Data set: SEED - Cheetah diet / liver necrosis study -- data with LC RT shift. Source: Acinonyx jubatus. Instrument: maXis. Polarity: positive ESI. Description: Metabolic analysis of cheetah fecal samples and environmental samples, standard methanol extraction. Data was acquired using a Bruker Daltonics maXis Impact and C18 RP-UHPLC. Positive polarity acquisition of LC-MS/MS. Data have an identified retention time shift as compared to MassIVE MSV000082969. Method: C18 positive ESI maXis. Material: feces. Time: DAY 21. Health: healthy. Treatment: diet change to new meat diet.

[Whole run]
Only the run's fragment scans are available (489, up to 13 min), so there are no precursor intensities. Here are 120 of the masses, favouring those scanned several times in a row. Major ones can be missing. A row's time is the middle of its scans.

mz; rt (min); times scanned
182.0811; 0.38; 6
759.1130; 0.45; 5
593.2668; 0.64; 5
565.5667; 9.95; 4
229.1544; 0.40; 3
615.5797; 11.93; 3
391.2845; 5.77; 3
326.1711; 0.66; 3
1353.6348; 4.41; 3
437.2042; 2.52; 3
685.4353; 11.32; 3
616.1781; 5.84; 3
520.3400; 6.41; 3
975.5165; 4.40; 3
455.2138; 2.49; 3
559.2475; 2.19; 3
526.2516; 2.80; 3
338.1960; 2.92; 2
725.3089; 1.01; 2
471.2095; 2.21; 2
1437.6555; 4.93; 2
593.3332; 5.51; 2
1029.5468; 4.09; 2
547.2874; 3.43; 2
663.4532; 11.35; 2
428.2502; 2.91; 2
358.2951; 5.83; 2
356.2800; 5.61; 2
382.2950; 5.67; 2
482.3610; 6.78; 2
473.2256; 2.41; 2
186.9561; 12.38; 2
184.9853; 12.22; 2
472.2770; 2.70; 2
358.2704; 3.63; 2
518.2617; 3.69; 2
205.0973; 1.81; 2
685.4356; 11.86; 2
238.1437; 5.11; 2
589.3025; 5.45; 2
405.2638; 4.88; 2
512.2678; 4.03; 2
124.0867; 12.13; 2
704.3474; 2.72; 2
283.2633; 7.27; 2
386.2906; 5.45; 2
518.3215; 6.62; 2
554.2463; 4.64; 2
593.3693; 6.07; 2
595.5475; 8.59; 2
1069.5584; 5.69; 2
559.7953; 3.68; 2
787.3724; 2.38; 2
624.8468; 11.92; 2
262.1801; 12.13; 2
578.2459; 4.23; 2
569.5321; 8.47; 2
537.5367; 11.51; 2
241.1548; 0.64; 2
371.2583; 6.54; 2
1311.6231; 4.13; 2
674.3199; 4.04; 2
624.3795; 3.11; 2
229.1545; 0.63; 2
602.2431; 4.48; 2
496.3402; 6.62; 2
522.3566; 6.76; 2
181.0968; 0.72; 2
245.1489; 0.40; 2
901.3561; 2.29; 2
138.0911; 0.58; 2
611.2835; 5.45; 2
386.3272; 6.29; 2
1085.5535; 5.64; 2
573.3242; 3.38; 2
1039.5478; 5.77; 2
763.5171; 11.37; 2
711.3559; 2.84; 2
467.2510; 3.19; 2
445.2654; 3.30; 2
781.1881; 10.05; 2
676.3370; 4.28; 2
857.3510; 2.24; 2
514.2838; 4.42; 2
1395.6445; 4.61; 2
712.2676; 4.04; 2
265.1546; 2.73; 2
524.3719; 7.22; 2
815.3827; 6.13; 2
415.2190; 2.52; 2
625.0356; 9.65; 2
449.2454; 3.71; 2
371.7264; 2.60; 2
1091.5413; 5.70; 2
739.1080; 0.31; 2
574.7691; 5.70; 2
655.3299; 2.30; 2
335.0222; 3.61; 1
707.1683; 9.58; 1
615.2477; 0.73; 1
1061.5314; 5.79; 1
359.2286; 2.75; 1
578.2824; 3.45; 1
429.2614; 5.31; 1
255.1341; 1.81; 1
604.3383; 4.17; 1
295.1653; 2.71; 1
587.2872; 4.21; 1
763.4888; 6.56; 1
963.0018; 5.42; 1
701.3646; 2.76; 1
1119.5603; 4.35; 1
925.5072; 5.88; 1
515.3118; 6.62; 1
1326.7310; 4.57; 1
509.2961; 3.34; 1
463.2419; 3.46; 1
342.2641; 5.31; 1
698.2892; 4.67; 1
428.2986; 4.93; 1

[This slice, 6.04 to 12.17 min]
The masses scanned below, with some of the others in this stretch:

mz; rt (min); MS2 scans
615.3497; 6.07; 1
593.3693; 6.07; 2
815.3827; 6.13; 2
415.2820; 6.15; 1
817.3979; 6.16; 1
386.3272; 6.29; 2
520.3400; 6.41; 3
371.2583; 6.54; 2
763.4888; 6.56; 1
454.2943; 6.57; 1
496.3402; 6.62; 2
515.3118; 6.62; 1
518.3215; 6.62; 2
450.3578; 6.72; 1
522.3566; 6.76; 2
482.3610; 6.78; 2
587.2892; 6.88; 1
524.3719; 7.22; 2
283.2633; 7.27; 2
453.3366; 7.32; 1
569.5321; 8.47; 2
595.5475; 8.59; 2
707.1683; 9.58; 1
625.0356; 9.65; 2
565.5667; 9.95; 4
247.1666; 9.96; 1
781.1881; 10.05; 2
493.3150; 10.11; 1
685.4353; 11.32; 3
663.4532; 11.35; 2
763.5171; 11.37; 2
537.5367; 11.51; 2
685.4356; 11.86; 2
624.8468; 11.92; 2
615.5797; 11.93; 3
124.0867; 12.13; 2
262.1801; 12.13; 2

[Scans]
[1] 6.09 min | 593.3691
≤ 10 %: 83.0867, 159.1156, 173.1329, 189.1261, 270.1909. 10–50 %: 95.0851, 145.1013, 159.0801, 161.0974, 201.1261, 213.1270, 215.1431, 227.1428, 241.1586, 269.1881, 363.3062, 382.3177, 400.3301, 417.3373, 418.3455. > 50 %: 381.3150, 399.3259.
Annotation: Ion C33H53O9+, likely [M+H]+ of C33H52O9; structure open. Confidence 0.73.
Fragment ions: 417.3373 C27H45O3+ loss of C6H8O6; 399.3259 C27H43O2+ loss of C6H10O7; 381.3150 C27H41O+; 241.1586 C17H21O+; 227.1428 C16H19O+; 215.1431 C15H19O+; 213.1270 C15H17O+; 173.1329 C13H17+; 159.0801 C11H11O+; 145.1013 C11H13+; 95.0851 C7H11+

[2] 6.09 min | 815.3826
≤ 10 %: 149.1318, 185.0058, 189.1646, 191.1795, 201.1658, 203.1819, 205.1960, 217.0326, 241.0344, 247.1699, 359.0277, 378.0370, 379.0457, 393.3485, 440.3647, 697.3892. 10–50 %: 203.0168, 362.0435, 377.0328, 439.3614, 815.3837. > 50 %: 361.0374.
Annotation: Ion C41H60NaO15+, likely [M+Na]+ of C41H60O15; structure open. Confidence 0.74.
Structure candidates for C41H60O15 [M+Na]+, most likely first: 0.18 Betavulgaroside II, CC1(C)CCC2(C(=O)O)CCC3(C)C(=CCC4C5(C)CCC(OC6OC(C(=O)O)C7OC(O)(C(=O)O)C(OCC(=O)O)OC7C6O)C(C)(C)C5CCC43C)C2C1; 0.03 CC1(C)CCC2(C(=O)O)C=CC3(C)C(=CCC4C5(C)CCC(OC6OC(C(=O)O)C(O)C(OC(OCC(=O)O)C(O)C(=O)O)C6O)C(C)(C)C5CCC43C)C2C1 (in silico); 0.79 other
Fragment ions: 815.3837 precursor; 379.0457 C20H11O8+; 377.0328 C11H14NaO13+; 361.0374 C11H14NaO12+; 247.1699 C16H23O2+; 241.0344 C10H9O7+; 203.0168 C5H8NaO7+; 191.1795 C14H23+

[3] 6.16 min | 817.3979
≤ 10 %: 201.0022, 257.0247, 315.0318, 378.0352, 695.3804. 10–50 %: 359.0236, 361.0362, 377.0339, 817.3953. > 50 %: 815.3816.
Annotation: The ion is C41H62NaO15+.

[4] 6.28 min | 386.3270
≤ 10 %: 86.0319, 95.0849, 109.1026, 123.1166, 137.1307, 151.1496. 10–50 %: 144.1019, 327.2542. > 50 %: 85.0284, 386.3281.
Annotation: CAR 15:0, C22H43NO4, [M+H]+; acylcarnitine by its class-specific fragments.
Fragment ions: 386.3281 precursor; 144.1019 C7H14NO2+; 123.1166 C9H15+; 95.0849 C7H11+; 85.0284 C4H5O2+

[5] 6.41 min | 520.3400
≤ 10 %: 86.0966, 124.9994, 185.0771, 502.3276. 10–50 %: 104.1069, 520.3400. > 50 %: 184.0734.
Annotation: [M+H]+ of LPC 18:2, C26H50NO7P (rule-based lipid annotation).
Fragment ions: 520.3400 precursor; 502.3276 C26H49NO6P+ loss of H2O; 184.0734 C5H15NO4P+; 124.9994 C2H6O4P+; 104.1069 C5H14NO+; 86.0966 C5H12N+

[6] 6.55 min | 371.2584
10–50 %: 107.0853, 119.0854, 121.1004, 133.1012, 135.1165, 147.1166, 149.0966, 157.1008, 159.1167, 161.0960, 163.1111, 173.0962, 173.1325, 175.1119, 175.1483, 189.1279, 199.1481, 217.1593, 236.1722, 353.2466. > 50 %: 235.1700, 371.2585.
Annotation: [M+H]+ of C24H34O3, probably 3-oxochola-4,6-dien-24-oate, CC(CCC(=O)O)C1CCC2C3C=CC4=CC(=O)CCC4(C)C3CCC12C. Confidence 0.86. Likely class: Steroids and steroid derivatives.
Structure candidates for C24H34O3 [M+H]+, most likely first: 0.86 3-oxochola-4,6-dien-24-oate, CC(CCC(=O)O)C1CCC2C3C=CC4=CC(=O)CCC4(C)C3CCC12C; 0.03 C=CCC1CC2=CC(=O)CCC2(C)C2CCC3(C)C(CC(=O)O)CCC3C12; 0.11 other
Fragment ions: 371.2585 precursor; 353.2466 C24H33O2+ loss of H2O; 235.1700 C15H23O2+ loss of C9H12O; 217.1593 C15H21O+ loss of C9H14O2; 199.1481 C15H19+ loss of C9H16O3; 189.1279 C13H17O+ loss of C11H18O2; 175.1483 C13H19+ loss of C11H16O3; 175.1119 C12H15O+ loss of C12H20O2; 173.1325 C13H17+ loss of C11H18O3; 173.0962 C12H13O+ loss of C12H22O2; 163.1111 C11H15O+; 161.0960 C11H13O+; 159.1167 C12H15+; 157.1008 C12H13+; 149.0966 C10H13O+; 147.1166 C11H15+; 135.1165 C10H15+; 133.1012 C10H13+; 121.1004 C9H13+; 119.0854 C9H11+; 107.0853 C8H11+

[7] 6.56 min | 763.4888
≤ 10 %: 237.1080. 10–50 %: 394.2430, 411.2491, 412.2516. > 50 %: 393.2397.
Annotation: Appears at about the same time as scan 6, and together they fit one molecule, C24H34O3, as [M+H]+ there and [2M+Na]+ here. The ion is then C48H68NaO6+.
Fragment ions: 411.2491 C24H36NaO4+; 393.2397 C24H34NaO3+

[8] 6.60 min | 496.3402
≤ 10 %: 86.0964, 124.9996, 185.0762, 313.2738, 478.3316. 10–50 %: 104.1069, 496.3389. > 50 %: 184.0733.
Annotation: [M+H]+ of LPC 16:0, C24H50NO7P (rule-based lipid annotation). Branching and the place of the chain on the backbone are not determined.
Fragment ions: 496.3389 precursor; 313.2738 C19H37O3+ loss of C5H14NO4P; 184.0733 C5H15NO4P+; 124.9996 C2H6O4P+; 104.1069 C5H14NO+; 86.0964 C5H12N+

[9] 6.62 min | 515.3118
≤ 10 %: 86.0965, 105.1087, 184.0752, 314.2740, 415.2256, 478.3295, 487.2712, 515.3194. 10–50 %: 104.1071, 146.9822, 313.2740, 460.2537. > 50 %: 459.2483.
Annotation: Losses from the precursor: C4H8 to 459.2483. By mass alone: 104.1071 C5H14NO+.

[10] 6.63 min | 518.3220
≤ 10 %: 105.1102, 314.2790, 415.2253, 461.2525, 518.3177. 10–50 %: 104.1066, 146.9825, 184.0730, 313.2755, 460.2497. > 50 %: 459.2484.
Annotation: Appears at about the same time as scan 8, and the two masses fit one molecule, C24H50NO7P, as [M+H]+ there and [M+Na]+ here. Lipid LPC 16:0 (C24H50NO7P, [M+Na]+); chains and positions are not fixed. Confidence 0.96.
Fragment ions: 518.3177 precursor; 459.2484 C21H41NaO7P+ loss of C3H9N; 313.2755 C22H35N+•; 146.9825 C2H5NaO4P+; 104.1066 C5H14NO+

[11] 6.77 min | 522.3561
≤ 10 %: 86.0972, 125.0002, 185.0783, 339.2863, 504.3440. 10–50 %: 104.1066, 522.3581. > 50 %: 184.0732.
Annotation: LPC 18:1, C26H52NO7P, [M+H]+; lysophosphatidylcholine by its class-specific fragments.
Fragment ions: 522.3581 precursor; 504.3440 C26H51NO6P+ loss of H2O; 184.0732 C5H15NO4P+; 125.0002 C2H6O4P+; 104.1066 C5H14NO+; 86.0972 C5H12N+

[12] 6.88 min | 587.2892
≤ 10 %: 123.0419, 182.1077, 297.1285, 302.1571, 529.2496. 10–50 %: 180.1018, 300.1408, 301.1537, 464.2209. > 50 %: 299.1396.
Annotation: Ion C33H39N4O6+, likely [M+H]+ of C33H38N4O6; structure open. Confidence 0.98.
Structure candidates for C33H38N4O6 [M+H]+, most likely first: 0.44 C=CC1=C(C)C(=Cc2[nH]c(Cc3[nH]c(CC4NC(=O)C(C)=C4C=C)c(C)c3CCC(=O)O)c(CCC(=O)O)c2C)NC1=O; 0.56 other
Fragment ions: 464.2209 C31H30NO3+ loss of C2H9N3O3; 301.1537 C17H21N2O3+; 299.1396 C17H19N2O3+; 180.1018 C10H14NO2+

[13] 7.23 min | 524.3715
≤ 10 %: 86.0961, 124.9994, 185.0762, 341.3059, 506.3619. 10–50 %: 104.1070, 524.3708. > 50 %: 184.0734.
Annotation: Level 3: LPC 18:0 | C26H54NO7P | [M+H]+. The spectrum gives chain length, not branching or attachment site.
Fragment ions: 524.3708 precursor; 184.0734 C5H15NO4P+; 104.1070 C5H14NO+; 86.0961 C5H12N+

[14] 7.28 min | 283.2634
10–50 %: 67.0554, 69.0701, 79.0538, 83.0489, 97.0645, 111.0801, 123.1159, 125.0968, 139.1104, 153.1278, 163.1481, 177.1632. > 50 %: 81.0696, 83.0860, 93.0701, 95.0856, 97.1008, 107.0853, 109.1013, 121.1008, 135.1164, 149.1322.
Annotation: The ion is C18H35O2+. Confidence 1.00. Likely class: Fatty Acyls.
Fragment ions: 153.1278 C10H17O+ loss of C8H18O; 149.1322 C11H17+; 135.1164 C10H15+; 125.0968 C8H13O+ loss of C10H22O; 123.1159 C9H15+ loss of C9H20O2; 121.1008 C9H13+; 111.0801 C7H11O+ loss of C11H24O; 109.1013 C8H13+ loss of C10H22O2; 107.0853 C8H11+; 97.1008 C7H13+ loss of C11H22O2; 97.0645 C6H9O+ loss of C12H26O; 95.0856 C7H11+ loss of C11H24O2; 93.0701 C7H9+; 83.0860 C6H11+; 83.0489 C5H7O+; 81.0696 C6H9+; 79.0538 C6H7+; 69.0701 C5H9+

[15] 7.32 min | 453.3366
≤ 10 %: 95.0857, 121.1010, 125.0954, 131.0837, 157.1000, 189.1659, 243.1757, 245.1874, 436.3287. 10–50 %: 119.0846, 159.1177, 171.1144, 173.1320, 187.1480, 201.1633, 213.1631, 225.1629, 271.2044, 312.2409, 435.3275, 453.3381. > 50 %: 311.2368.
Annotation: Ion C30H45O3+, likely [M+H]+ of C30H44O3; structure open. Confidence 0.78.
Structure candidates, most likely first: 0.09 CC(=CCCC(CO)C1CCC2(C)C3=C(CCC12C)C1(C)CCC(=O)C(C)(C)C1CC3)C(=O)O as [M+H-H2O]+; 0.07 CC(=CC=CC(C)C1CCC2(C)C3CCC4C(C)(C)C(=O)CCC45CC35CCC12C)C(=O)O as [M+H]+; 0.07 Ganodermalactone X, CC1=CCC(C(C)C2CCC3(C)C4=C(CCC23C)C2(C)CCC(=O)C(C)(C)C2CC4)OC1=O as [M+H]+; 0.77 other
Fragment ions: 453.3381 precursor; 311.2368 C22H31O+ loss of C8H14O2; 271.2044 C19H27O+ loss of C11H18O2; 225.1629 C17H21+; 213.1631 C16H21+; 201.1633 C15H21+; 187.1480 C14H19+; 173.1320 C13H17+; 157.1000 C12H13+; 125.0954 C8H13O+; 121.1010 C9H13+; 119.0846 C9H11+; 95.0857 C7H11+

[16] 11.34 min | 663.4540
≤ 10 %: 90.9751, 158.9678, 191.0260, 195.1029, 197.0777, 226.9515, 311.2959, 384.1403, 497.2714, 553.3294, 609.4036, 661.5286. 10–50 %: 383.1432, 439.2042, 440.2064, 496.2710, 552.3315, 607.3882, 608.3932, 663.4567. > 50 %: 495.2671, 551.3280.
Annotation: C42H63O4P, seen as [M+H]+. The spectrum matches Tris(2,4-di-tert-butylphenyl)phosphate, CC(C)(C)c1ccc(OP(=O)(Oc2ccc(C(C)(C)C)cc2C(C)(C)C)Oc2ccc(C(C)(C)C)cc2C(C)(C)C)c(C(C)(C)C)c1 (MSI level 2). Stereochemistry is not determined.
Fragment ions: 663.4567 precursor; 607.3882 C38H56O4P+ loss of C4H8; 551.3280 C34H48O4P+ loss of C8H16; 495.2671 C30H40O4P+ loss of C12H24; 439.2042 C26H32O4P+

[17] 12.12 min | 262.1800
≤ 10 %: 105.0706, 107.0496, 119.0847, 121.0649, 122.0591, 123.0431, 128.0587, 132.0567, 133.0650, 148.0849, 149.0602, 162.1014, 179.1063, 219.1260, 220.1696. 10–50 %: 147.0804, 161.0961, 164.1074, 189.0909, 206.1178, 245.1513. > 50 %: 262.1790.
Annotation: The ion is C16H24NO2+. Confidence 0.98.
Fragment ions: 262.1790 precursor; 220.1696 C14H22NO+ loss of C2H2O; 219.1260 C13H17NO2+•; 206.1178 C12H16NO2+ loss of C4H8; 189.0909 C12H13O2+ loss of C4H11N; 179.1063 C11H15O2+ loss of C5H9N; 164.1074 C10H14NO+ loss of C6H10O; 161.0961 C11H13O+ loss of C5H11NO; 149.0602 C9H9O2+ loss of C7H15N; 147.0804 C10H11O+ loss of C6H13NO; 133.0650 C9H9O+ loss of C7H15NO; 132.0567 C9H8O+•; 123.0431 C7H7O2+ loss of C9H17N; 122.0591 C7H8NO+ loss of C9H16O; 121.0649 C8H9O+ loss of C8H15NO; 119.0847 C9H11+ loss of C7H13NO2; 107.0496 C7H7O+ loss of C9H17NO; 105.0706 C8H9+ loss of C8H15NO2

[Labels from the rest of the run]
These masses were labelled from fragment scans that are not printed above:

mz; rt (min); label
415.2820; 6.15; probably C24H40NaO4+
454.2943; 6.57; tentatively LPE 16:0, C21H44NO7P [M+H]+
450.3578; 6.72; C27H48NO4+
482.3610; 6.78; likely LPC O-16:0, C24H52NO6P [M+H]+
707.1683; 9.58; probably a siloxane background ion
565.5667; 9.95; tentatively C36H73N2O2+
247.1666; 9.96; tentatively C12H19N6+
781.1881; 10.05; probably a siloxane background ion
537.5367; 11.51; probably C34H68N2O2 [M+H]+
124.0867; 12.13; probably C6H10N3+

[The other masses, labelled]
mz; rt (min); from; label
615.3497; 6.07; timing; probably [M+Na]+ of the molecule that gives 593.3693 (C33H52O9)
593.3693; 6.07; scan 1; probably C33H52O9 [M+H]+
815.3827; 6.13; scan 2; probably C41H60O15 [M+Na]+
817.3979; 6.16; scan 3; probably C41H62NaO15+
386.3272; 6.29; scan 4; CAR 15:0, C22H43NO4 [M+H]+
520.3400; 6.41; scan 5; LPC 18:2, C26H50NO7P [M+H]+
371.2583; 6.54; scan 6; likely 3-oxochola-4,6-dien-24-oate, C24H34O3 [M+H]+
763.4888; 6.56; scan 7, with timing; probably [2M+Na]+ of the molecule that gives 371.2583 (likely 3-oxochola-4,6-dien-24-oate)
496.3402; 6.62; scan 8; LPC 16:0, C24H50NO7P [M+H]+
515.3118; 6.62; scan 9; not assigned
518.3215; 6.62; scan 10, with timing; probably [M+Na]+ of the molecule that gives 496.3402 (LPC 16:0)
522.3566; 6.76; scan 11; LPC 18:1, C26H52NO7P [M+H]+
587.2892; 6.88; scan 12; probably C33H38N4O6 [M+H]+
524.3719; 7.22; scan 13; LPC 18:0, C26H54NO7P [M+H]+
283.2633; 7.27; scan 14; C18H35O2+
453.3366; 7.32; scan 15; probably C30H44O3 [M+H]+
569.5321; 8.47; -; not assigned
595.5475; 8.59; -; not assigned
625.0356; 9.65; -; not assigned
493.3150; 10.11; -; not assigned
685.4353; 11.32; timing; probably [M+Na]+ of the molecule that gives 663.4532 (putatively Tris(2,4-di-tert-butylphenyl)phosphate), usually a lab contaminant
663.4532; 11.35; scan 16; putatively Tris(2,4-di-tert-butylphenyl)phosphate, C42H63O4P [M+H]+, usually a lab contaminant
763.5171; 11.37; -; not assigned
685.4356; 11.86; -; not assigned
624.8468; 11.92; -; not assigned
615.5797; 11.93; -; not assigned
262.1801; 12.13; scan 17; C16H24NO2+

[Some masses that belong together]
- At 6.07 min, 2 masses probably come from one molecule, C33H52O9: 593.3693 [M+H]+ and 615.3497 [M+Na]+.
- At 6.54 min, 2 masses probably come from one molecule, likely 3-oxochola-4,6-dien-24-oate (C24H34O3): 371.2583 [M+H]+ and 763.4888 [2M+Na]+.
- At 6.62 min, 2 masses probably come from one molecule, LPC 16:0 (C24H50NO7P): 496.3402 [M+H]+ and 518.3215 [M+Na]+.
- At 11.35 min, 2 masses probably come from one molecule, putatively Tris(2,4-di-tert-butylphenyl)phosphate (C42H63O4P), usually a lab contaminant: 663.4532 [M+H]+ and 685.4353 [M+Na]+.